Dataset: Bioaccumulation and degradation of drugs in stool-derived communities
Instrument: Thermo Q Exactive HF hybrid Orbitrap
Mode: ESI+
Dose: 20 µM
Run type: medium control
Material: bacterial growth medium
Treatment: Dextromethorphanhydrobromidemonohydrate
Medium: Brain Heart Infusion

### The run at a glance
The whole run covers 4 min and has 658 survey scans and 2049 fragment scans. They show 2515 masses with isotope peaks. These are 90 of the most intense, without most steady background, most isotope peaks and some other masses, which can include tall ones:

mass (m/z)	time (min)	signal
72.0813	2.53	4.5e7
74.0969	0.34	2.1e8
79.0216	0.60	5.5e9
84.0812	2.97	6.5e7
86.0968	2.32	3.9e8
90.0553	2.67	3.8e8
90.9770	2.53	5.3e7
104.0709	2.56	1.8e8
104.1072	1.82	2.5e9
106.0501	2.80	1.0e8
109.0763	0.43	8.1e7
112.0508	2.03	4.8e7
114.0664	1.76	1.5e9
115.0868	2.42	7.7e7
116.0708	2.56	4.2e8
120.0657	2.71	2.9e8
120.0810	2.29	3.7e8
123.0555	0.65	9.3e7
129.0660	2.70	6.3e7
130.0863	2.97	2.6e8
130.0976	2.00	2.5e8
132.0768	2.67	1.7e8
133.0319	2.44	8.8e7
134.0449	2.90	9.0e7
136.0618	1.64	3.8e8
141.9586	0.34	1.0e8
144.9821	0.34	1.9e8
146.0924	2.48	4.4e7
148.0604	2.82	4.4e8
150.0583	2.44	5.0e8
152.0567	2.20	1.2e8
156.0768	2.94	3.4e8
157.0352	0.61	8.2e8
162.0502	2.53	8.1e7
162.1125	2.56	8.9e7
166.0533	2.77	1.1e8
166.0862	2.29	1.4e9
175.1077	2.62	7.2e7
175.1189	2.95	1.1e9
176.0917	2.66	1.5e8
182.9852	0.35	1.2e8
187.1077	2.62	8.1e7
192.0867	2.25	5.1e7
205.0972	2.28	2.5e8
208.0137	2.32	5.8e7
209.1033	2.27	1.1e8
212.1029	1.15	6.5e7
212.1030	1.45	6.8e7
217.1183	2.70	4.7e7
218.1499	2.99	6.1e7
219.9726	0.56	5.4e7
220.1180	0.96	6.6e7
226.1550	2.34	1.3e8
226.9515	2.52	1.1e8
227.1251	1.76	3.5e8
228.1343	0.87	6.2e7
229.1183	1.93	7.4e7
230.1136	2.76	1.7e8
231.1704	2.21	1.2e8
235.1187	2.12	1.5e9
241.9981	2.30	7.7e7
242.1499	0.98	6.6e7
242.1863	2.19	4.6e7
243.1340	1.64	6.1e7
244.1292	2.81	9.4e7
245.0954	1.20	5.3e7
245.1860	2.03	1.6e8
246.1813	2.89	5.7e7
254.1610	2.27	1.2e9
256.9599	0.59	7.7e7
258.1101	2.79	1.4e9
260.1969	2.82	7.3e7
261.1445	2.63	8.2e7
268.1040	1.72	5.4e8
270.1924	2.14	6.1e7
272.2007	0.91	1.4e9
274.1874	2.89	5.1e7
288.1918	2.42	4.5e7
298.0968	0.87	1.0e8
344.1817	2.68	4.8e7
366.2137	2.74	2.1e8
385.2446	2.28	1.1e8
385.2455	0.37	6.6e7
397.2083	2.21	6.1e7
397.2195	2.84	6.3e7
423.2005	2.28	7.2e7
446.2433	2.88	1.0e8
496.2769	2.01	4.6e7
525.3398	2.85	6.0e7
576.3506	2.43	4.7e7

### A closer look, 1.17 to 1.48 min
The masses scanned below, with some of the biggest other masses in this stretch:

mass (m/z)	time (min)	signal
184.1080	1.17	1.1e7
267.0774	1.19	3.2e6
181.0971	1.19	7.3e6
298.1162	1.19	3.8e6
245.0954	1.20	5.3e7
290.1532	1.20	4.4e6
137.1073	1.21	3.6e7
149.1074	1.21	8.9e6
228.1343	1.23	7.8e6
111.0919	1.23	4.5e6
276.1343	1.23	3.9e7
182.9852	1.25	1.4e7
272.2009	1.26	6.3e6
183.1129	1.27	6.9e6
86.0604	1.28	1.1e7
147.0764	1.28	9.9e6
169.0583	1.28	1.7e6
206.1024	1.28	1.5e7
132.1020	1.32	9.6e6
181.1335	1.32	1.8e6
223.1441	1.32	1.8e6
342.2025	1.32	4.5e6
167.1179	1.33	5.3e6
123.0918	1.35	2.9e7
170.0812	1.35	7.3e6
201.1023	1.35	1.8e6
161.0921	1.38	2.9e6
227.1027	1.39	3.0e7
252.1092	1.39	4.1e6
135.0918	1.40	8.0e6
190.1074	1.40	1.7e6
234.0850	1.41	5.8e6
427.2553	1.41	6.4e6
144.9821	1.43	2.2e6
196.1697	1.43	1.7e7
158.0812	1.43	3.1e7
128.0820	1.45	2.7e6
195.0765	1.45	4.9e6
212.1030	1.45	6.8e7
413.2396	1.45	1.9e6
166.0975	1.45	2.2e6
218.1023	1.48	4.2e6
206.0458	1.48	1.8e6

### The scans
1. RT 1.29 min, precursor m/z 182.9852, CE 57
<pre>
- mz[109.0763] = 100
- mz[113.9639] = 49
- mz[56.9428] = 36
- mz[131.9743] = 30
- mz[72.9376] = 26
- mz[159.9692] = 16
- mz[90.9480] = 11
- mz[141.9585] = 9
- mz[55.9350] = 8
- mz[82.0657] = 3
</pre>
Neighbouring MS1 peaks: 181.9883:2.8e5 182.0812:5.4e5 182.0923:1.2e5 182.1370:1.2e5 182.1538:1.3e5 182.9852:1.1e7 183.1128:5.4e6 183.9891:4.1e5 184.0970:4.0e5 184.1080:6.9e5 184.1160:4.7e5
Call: Reads as inorganic or metal-containing ion.

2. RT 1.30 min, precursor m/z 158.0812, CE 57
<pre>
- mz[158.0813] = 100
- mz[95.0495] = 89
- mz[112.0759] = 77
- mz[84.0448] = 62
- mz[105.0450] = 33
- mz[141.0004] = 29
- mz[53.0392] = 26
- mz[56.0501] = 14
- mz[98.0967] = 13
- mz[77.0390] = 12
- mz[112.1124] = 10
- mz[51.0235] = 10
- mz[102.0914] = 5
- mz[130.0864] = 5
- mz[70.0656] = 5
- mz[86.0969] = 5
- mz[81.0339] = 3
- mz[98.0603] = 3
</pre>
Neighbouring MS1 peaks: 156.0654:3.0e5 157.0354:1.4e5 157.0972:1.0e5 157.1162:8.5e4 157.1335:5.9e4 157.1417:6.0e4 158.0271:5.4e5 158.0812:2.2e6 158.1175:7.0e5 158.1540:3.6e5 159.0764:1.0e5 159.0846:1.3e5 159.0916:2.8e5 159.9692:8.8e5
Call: The ion is C7H12NO3+.
Peak assignments:
- 158.0813 C7H12NO3+ precursor
- 130.0864 C6H12NO2+ (CO lost)
- 112.0759 C6H10NO+ (CH2O2 lost)
- 102.0914 C5H12NO+ (C2O2 lost)
- 95.0495 C6H7O+ (CH5NO2 lost)
- 86.0969 C5H12N+ (C2O3 lost)
- 84.0448 C4H6NO+ (C3H6O2 lost)
- 77.0390 C6H5+
- 70.0656 C4H8N+ (C3H4O3 lost)
- 56.0501 C3H6N+
- 53.0392 C4H5+
- 51.0235 C4H3+

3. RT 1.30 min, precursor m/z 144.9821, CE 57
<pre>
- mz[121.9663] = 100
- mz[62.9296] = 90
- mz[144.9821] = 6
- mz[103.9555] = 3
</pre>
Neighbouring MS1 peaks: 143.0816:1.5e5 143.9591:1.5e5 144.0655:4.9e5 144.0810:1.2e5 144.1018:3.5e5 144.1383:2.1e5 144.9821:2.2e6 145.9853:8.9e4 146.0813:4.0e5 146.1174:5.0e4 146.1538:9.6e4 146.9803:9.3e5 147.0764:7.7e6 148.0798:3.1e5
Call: Reads as inorganic or metal-containing ion.

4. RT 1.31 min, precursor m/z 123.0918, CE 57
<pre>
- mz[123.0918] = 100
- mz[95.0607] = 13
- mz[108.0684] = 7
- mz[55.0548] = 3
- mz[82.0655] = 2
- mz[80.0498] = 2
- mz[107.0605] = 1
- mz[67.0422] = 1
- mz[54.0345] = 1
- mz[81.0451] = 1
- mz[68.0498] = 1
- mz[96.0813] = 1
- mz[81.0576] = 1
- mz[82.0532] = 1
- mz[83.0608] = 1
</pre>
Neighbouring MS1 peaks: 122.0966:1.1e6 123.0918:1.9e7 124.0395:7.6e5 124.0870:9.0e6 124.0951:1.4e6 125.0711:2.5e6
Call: The ion is C7H11N2+.
Peak assignments:
- 123.0918 C7H11N2+ precursor
- 108.0684 C6H8N2+•
- 107.0605 C6H7N2+ (CH4 lost)
- 96.0813 C6H10N+ (HCN lost)
- 95.0607 C5H7N2+ (C2H4 lost)
- 82.0655 C5H8N+ (C2H3N lost)
- 81.0451 C4H5N2+ (C3H6 lost)
- 80.0498 C5H6N+ (C2H5N lost)
- 68.0498 C4H6N+ (C3H5N lost)
- 55.0548 C4H7+ (C3H4N2 lost)
- 54.0345 C3H4N+ (C4H7N lost)

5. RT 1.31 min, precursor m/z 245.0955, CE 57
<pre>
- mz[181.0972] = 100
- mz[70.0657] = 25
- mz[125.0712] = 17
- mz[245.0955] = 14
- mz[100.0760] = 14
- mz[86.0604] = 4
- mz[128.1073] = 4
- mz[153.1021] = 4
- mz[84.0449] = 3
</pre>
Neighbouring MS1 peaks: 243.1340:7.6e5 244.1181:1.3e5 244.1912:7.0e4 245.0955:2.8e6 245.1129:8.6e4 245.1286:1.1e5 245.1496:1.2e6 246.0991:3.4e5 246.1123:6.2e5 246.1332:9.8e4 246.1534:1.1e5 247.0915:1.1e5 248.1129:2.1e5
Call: Likely formula C10H16N2O3S ([M+H]+, ion C10H17N2O3S+).
Ranked candidates for C10H16N2O3S [M+H]+:
- Cyclo(L-Pro-OMet), C[S+]([O-])CCC1NC(=O)C2CCCN2C1=O: 49%
- none of these: 51%
Peak assignments:
- 245.0955 C10H17N2O3S+ precursor
- 181.0972 C9H13N2O2+ (CH4OS lost)
- 128.1073 C7H14NO+
- 125.0712 C6H9N2O+
- 100.0760 C5H10NO+
- 86.0604 C4H8NO+
- 70.0657 C4H8N+

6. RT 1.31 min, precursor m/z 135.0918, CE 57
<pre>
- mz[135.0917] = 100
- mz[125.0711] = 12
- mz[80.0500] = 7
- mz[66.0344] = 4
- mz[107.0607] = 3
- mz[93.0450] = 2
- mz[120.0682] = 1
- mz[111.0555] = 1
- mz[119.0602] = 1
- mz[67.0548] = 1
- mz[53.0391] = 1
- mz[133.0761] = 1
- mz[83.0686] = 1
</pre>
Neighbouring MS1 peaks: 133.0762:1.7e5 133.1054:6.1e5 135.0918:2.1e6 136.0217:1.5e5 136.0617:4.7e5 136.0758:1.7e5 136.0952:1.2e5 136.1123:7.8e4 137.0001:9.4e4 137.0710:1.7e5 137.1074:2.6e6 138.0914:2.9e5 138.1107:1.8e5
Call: Likely formula C8H10N2 ([M+H]+, ion C8H11N2+).
Ranked candidates for C8H10N2 [M+H]+:
- 5,6,7,8-tetrahydroquinoxaline, c1cnc2c(n1)CCCC2: 12%
- 2-Allyl-6-methylpyrazine, C=CCc1cncc(C)n1: 6%
- none of these: 82%
Peak assignments:
- 135.0917 C8H11N2+ precursor
- 120.0682 C7H8N2+•
- 119.0602 C7H7N2+ (CH4 lost)
- 107.0607 C6H7N2+ (C2H4 lost)
- 93.0450 C5H5N2+ (C3H6 lost)
- 80.0500 C5H6N+ (C3H5N lost)
- 67.0548 C5H7+ (C3H4N2 lost)
- 66.0344 C4H4N+ (C4H7N lost)
- 53.0391 C4H5+ (C4H6N2 lost)

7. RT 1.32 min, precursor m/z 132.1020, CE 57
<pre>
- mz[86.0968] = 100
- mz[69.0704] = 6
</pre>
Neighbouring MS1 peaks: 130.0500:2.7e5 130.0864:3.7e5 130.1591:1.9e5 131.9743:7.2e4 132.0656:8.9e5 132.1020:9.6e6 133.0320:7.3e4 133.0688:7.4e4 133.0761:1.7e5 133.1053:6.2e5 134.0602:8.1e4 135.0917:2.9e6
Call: Tentatively Leucine, CC(C)CC(N)C(=O)O or a related isomer (C6H13NO2, [M+H]+). Class: Carboxylic acids and derivatives.
Ranked candidates for C6H13NO2 [M+H]+:
- Leucine, CC(C)CC(N)C(=O)O: 15%
- Isoleucine, CCC(C)C(N)C(=O)O: 10%
- none of these: 75%
Peak assignments:
- 86.0968 C5H12N+ (CH2O2 lost)
- 69.0704 C5H9+ (CH5NO2 lost)

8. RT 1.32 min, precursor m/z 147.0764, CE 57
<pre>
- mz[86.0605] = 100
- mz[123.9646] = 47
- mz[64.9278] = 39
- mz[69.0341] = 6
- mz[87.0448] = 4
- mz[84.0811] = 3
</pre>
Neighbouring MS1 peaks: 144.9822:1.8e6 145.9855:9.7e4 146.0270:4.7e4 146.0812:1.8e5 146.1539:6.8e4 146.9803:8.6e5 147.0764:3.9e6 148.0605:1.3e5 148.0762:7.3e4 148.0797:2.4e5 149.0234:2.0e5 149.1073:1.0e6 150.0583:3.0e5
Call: Tentatively 4-Ureido-butyric acid, NC(=O)NCCCC(=O)O (C5H10N2O3, [M+H]+).
Ranked candidates for C5H10N2O3 [M+H]+:
- 4-Ureido-butyric acid, NC(=O)NCCCC(=O)O: 50%
- none of these: 50%
Peak assignments:
- 87.0448 C4H7O2+ (CH4N2O lost)
- 86.0605 C4H8NO+ (CH3NO2 lost)
- 69.0341 C4H5O+ (CH6N2O2 lost)

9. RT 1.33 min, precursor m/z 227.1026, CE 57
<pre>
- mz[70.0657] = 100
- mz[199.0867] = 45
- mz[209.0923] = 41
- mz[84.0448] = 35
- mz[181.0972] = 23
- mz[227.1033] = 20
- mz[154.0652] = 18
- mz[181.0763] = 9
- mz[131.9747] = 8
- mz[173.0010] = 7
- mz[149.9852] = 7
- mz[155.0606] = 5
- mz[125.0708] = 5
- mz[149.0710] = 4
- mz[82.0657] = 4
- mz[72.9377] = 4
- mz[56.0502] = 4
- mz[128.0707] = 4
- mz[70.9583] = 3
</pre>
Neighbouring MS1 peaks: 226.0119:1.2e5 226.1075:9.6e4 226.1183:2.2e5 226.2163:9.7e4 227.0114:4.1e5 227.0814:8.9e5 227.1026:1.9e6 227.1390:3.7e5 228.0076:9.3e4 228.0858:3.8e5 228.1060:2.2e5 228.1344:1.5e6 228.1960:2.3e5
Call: Tentatively Cyclo(Pro-Glu), O=C(O)CCC1NC(=O)C2CCCN2C1=O or a related isomer (C10H14N2O4, [M+H]+). Class: Carboxylic acids and derivatives.
Peak assignments:
- 227.1033 C10H15N2O4+ precursor
- 209.0923 C10H13N2O3+ (H2O lost)
- 181.0972 C9H13N2O2+ (CH2O2 lost)
- 155.0606 C10H7N2+
- 149.0710 C8H9N2O+ (C2H6O3 lost)
- 125.0708 C6H9N2O+
- 84.0448 C4H6NO+
- 82.0657 C5H8N+
- 70.0657 C4H8N+

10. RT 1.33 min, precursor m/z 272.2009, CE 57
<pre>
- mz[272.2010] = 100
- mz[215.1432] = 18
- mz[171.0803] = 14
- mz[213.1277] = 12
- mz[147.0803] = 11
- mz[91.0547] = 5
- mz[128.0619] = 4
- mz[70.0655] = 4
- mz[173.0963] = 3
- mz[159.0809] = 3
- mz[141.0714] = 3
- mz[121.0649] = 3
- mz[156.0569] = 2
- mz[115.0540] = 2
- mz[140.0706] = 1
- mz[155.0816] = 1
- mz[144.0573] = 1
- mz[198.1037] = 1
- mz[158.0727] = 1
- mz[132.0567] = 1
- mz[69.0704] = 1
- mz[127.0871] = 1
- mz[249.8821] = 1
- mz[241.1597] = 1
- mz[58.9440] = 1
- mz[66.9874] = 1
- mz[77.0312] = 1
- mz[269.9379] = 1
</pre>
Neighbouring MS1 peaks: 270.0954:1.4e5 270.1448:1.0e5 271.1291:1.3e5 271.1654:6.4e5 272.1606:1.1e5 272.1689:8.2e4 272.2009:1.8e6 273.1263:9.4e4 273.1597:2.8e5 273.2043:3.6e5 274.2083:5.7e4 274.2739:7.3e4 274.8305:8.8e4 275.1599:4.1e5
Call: Likely Dextromethorphan, COc1ccc2c(c1)C13CCCCC1C(C2)N(C)CC3 (C18H25NO, [M+H]+).
Ranked candidates for C18H25NO [M+H]+:
- Dextromethorphan, COc1ccc2c(c1)C13CCCCC1C(C2)N(C)CC3: 83%
- none of these: 17%
Peak assignments:
- 272.2010 C18H26NO+ precursor
- 241.1597 C17H21O+ (CH5N lost)
- 215.1432 C15H19O+ (C3H7N lost)
- 213.1277 C15H17O+ (C3H9N lost)
- 173.0963 C12H13O+ (C6H13N lost)
- 171.0803 C12H11O+
- 159.0809 C11H11O+
- 156.0569 C11H8O+•
- 147.0803 C10H11O+
- 128.0619 C10H8+•
- 121.0649 C8H9O+ methoxybenzyl
- 115.0540 C9H7+
- 91.0547 C7H7+ benzyl/tropylium
- 70.0655 C4H8N+
- 69.0704 C5H9+

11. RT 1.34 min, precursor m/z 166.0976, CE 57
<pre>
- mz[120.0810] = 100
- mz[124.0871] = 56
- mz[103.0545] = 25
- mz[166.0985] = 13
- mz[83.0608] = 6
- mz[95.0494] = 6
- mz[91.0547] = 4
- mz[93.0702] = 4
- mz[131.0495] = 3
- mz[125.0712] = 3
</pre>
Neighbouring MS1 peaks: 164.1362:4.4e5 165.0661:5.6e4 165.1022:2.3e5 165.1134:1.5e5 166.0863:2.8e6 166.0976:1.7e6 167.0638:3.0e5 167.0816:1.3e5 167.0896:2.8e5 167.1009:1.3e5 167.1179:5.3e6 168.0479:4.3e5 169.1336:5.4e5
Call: Likely formula C8H11N3O ([M+H]+, ion C8H12N3O+). The spectrum may be mixed.

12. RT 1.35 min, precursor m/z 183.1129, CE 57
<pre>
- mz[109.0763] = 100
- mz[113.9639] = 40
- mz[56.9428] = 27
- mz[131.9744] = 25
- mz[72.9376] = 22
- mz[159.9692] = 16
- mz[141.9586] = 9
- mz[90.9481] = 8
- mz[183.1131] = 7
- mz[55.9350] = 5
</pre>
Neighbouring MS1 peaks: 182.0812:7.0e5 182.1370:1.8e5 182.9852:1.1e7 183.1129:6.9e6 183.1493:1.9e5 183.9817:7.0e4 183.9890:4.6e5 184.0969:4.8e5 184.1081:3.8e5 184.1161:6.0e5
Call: Reads as inorganic or metal-containing ion. This scan alone may not settle the call. The spectrum may be mixed.

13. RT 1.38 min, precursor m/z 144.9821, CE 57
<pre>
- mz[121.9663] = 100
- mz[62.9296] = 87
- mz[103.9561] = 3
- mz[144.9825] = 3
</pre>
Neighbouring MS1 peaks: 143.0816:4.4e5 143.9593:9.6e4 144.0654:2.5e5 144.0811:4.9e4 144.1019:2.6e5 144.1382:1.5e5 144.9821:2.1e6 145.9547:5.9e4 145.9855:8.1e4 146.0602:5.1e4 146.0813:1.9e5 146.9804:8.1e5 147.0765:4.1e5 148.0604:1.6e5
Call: Reads as inorganic or metal-containing ion.

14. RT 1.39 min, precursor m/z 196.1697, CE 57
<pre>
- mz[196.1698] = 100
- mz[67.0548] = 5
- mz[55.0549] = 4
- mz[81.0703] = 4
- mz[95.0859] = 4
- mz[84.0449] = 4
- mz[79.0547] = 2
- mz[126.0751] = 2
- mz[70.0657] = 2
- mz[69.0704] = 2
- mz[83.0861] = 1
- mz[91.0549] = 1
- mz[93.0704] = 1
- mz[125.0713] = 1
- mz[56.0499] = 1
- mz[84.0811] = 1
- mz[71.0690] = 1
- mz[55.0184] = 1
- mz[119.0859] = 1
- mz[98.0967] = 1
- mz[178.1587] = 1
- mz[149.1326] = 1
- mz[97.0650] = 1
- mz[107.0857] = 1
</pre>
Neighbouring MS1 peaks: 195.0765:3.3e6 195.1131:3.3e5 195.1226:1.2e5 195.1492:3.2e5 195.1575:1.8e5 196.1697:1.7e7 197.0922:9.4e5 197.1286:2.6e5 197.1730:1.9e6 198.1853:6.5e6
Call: Likely formula C12H21NO ([M+H]+, ion C12H22NO+).
Ranked candidates for C12H21NO [M+H]+:
- 5-[(E)-oct-1-enyl]pyrrolidin-2-one, CCCCCCC=CC1CCC(=O)N1: 16%
- none of these: 84%
Peak assignments:
- 196.1698 C12H22NO+ precursor
- 178.1587 C12H20N+ (H2O lost)
- 149.1326 C11H17+ (CH5NO lost)
- 119.0859 C9H11+
- 107.0857 C8H11+ (C4H11NO lost)
- 98.0967 C6H12N+ (C6H10O lost)
- 97.0650 C6H9O+ (C6H13N lost)
- 95.0859 C7H11+
- 93.0704 C7H9+
- 91.0549 C7H7+
- 84.0811 C5H10N+
- 84.0449 C4H6NO+
- 83.0861 C6H11+
- 81.0703 C6H9+
- 79.0547 C6H7+
- 70.0657 C4H8N+
- 69.0704 C5H9+
- 67.0548 C5H7+
- 56.0499 C3H6N+
- 55.0549 C4H7+
- 55.0184 C3H3O+

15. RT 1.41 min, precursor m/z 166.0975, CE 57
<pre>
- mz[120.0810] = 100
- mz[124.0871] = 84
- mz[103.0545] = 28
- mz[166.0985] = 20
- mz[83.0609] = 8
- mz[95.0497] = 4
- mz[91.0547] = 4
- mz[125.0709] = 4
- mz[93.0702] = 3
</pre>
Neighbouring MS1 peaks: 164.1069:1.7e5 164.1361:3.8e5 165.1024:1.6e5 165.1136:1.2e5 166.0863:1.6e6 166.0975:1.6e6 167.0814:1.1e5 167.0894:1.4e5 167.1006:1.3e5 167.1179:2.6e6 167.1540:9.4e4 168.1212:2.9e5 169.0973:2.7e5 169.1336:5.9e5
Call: Likely formula C8H11N3O ([M+H]+, ion C8H12N3O+).

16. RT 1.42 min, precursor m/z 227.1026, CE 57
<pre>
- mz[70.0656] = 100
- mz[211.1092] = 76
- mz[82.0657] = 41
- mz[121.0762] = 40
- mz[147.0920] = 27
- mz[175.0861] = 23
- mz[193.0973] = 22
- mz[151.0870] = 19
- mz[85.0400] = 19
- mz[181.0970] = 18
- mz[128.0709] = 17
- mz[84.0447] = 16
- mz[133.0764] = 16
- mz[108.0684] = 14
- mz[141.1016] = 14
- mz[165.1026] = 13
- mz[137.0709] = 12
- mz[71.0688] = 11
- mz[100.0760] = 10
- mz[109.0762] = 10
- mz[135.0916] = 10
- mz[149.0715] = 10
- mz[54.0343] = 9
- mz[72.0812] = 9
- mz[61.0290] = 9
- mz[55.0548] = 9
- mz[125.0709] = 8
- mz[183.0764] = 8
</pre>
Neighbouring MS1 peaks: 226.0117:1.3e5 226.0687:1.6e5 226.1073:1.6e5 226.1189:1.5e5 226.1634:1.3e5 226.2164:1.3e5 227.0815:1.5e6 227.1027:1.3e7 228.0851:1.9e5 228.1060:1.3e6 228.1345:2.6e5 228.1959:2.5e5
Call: Likely formula C10H14N2O4 ([M+H]+, ion C10H15N2O4+).
Peak assignments:
- 183.0764 C8H11N2O3+ (C2H4O lost)
- 181.0970 C9H13N2O2+ (CH2O2 lost)
- 165.1026 C9H13N2O+ (CH2O3 lost)
- 151.0870 C8H11N2O+ (C2H4O3 lost)
- 149.0715 C8H9N2O+ (C2H6O3 lost)
- 147.0920 C9H11N2+ (CH4O4 lost)
- 137.0709 C7H9N2O+ (C3H6O3 lost)
- 135.0916 C8H11N2+ (C2H4O4 lost)
- 133.0764 C8H9N2+ (C2H6O4 lost)
- 128.0709 C6H10NO2+ (C4H5NO2 lost)
- 125.0709 C6H9N2O+
- 121.0762 C7H9N2+
- 109.0762 C6H9N2+
- 108.0684 C6H8N2+•
- 100.0760 C5H10NO+
- 85.0400 C3H5N2O+
- 84.0447 C4H6NO+
- 82.0657 C5H8N+
- 72.0812 C4H10N+
- 70.0656 C4H8N+
- 61.0290 C2H5O2+
- 55.0548 C4H7+
- 54.0343 C3H4N+

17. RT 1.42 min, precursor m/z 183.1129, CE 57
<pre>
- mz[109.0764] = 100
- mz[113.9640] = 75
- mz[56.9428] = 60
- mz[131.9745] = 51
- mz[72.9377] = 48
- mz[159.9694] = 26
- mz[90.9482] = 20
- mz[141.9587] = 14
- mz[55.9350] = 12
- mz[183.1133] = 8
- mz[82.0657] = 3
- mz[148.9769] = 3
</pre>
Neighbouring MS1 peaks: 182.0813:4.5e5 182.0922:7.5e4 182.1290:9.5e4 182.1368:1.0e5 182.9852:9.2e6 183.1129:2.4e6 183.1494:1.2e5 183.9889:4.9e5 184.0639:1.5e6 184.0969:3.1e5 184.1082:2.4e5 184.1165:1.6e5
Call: Reads as inorganic or metal-containing ion. Possibly formed in the source. The spectrum may be mixed.

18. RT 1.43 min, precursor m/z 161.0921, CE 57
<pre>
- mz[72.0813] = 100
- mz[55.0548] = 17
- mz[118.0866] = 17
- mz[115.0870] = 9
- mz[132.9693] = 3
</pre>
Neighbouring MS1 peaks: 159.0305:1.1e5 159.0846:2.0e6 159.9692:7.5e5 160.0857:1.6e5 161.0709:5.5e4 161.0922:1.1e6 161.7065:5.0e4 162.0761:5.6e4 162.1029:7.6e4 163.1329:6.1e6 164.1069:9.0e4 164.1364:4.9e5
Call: Likely N-carbamoyl-valine, CC(C)C(NC(N)=O)C(=O)O (C6H12N2O3, [M+H]+). Class: Carboxylic acids and derivatives.
Ranked candidates for C6H12N2O3 [M+H]+:
- N-carbamoyl-valine, CC(C)C(NC(N)=O)C(=O)O: 80%
- none of these: 20%
Peak assignments:
- 118.0866 C5H12NO2+ (HNCO lost)
- 115.0870 C5H11N2O+ (CH2O2 lost)
- 72.0813 C4H10N+ valine immonium
- 55.0548 C4H7+

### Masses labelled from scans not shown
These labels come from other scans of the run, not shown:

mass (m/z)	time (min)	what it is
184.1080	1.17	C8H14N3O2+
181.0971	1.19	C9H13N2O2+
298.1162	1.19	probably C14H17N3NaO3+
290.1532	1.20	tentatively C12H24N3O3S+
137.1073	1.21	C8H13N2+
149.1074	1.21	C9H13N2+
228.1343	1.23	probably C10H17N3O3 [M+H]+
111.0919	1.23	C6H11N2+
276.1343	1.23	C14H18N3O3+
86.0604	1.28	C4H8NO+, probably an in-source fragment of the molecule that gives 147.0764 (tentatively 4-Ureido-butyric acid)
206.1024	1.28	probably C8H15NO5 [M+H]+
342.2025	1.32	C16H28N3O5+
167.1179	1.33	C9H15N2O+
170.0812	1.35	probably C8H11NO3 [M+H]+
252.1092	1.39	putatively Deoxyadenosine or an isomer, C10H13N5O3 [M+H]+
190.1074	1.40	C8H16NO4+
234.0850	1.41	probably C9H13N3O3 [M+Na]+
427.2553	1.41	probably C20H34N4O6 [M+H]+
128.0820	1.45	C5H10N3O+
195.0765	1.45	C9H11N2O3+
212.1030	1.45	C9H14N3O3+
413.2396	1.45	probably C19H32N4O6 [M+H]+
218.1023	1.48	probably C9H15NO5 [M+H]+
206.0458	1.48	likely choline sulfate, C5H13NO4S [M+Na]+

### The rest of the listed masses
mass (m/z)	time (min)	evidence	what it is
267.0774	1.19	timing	probably [M+Na]+ of the molecule that gives 245.0954 (C10H16N2O3S)
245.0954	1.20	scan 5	probably C10H16N2O3S [M+H]+
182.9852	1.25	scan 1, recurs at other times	probably an inorganic or metal-containing ion (perhaps background, or a peak's tail)
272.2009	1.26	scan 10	likely Dextromethorphan, C18H25NO [M+H]+
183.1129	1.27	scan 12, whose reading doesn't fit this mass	no label
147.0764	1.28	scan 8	tentatively 4-Ureido-butyric acid, C5H10N2O3 [M+H]+
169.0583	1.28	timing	probably [M+Na]+ of the molecule that gives 147.0764 (tentatively 4-Ureido-butyric acid)
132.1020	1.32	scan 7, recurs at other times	tentatively Leucine or an isomer, C6H13NO2 [M+H]+ (perhaps background, or a peak's tail)
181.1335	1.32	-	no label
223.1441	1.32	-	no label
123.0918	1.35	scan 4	C7H11N2+
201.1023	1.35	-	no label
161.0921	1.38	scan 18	likely N-carbamoyl-valine, C6H12N2O3 [M+H]+
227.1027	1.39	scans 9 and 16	tentatively Cyclo(Pro-Glu) or an isomer, C10H14N2O4 [M+H]+
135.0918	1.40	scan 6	probably C8H10N2 [M+H]+
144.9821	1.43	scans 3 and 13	probably an inorganic or metal-containing ion
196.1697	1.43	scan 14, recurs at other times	probably C12H21NO [M+H]+ (perhaps background, or a peak's tail)
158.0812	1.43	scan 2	C7H12NO3+
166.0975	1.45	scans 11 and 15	probably C8H11N3O [M+H]+ (the spectrum may be mixed)

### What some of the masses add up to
- At 1.20 min, 2 masses probably come from one molecule, C10H16N2O3S: 245.0954 [M+H]+ and 267.0774 [M+Na]+.
- At 1.28 min, 3 masses probably come from one molecule, tentatively 4-Ureido-butyric acid (C5H10N2O3): 147.0764 [M+H]+, 169.0583 [M+Na]+ and 86.0604 fragment.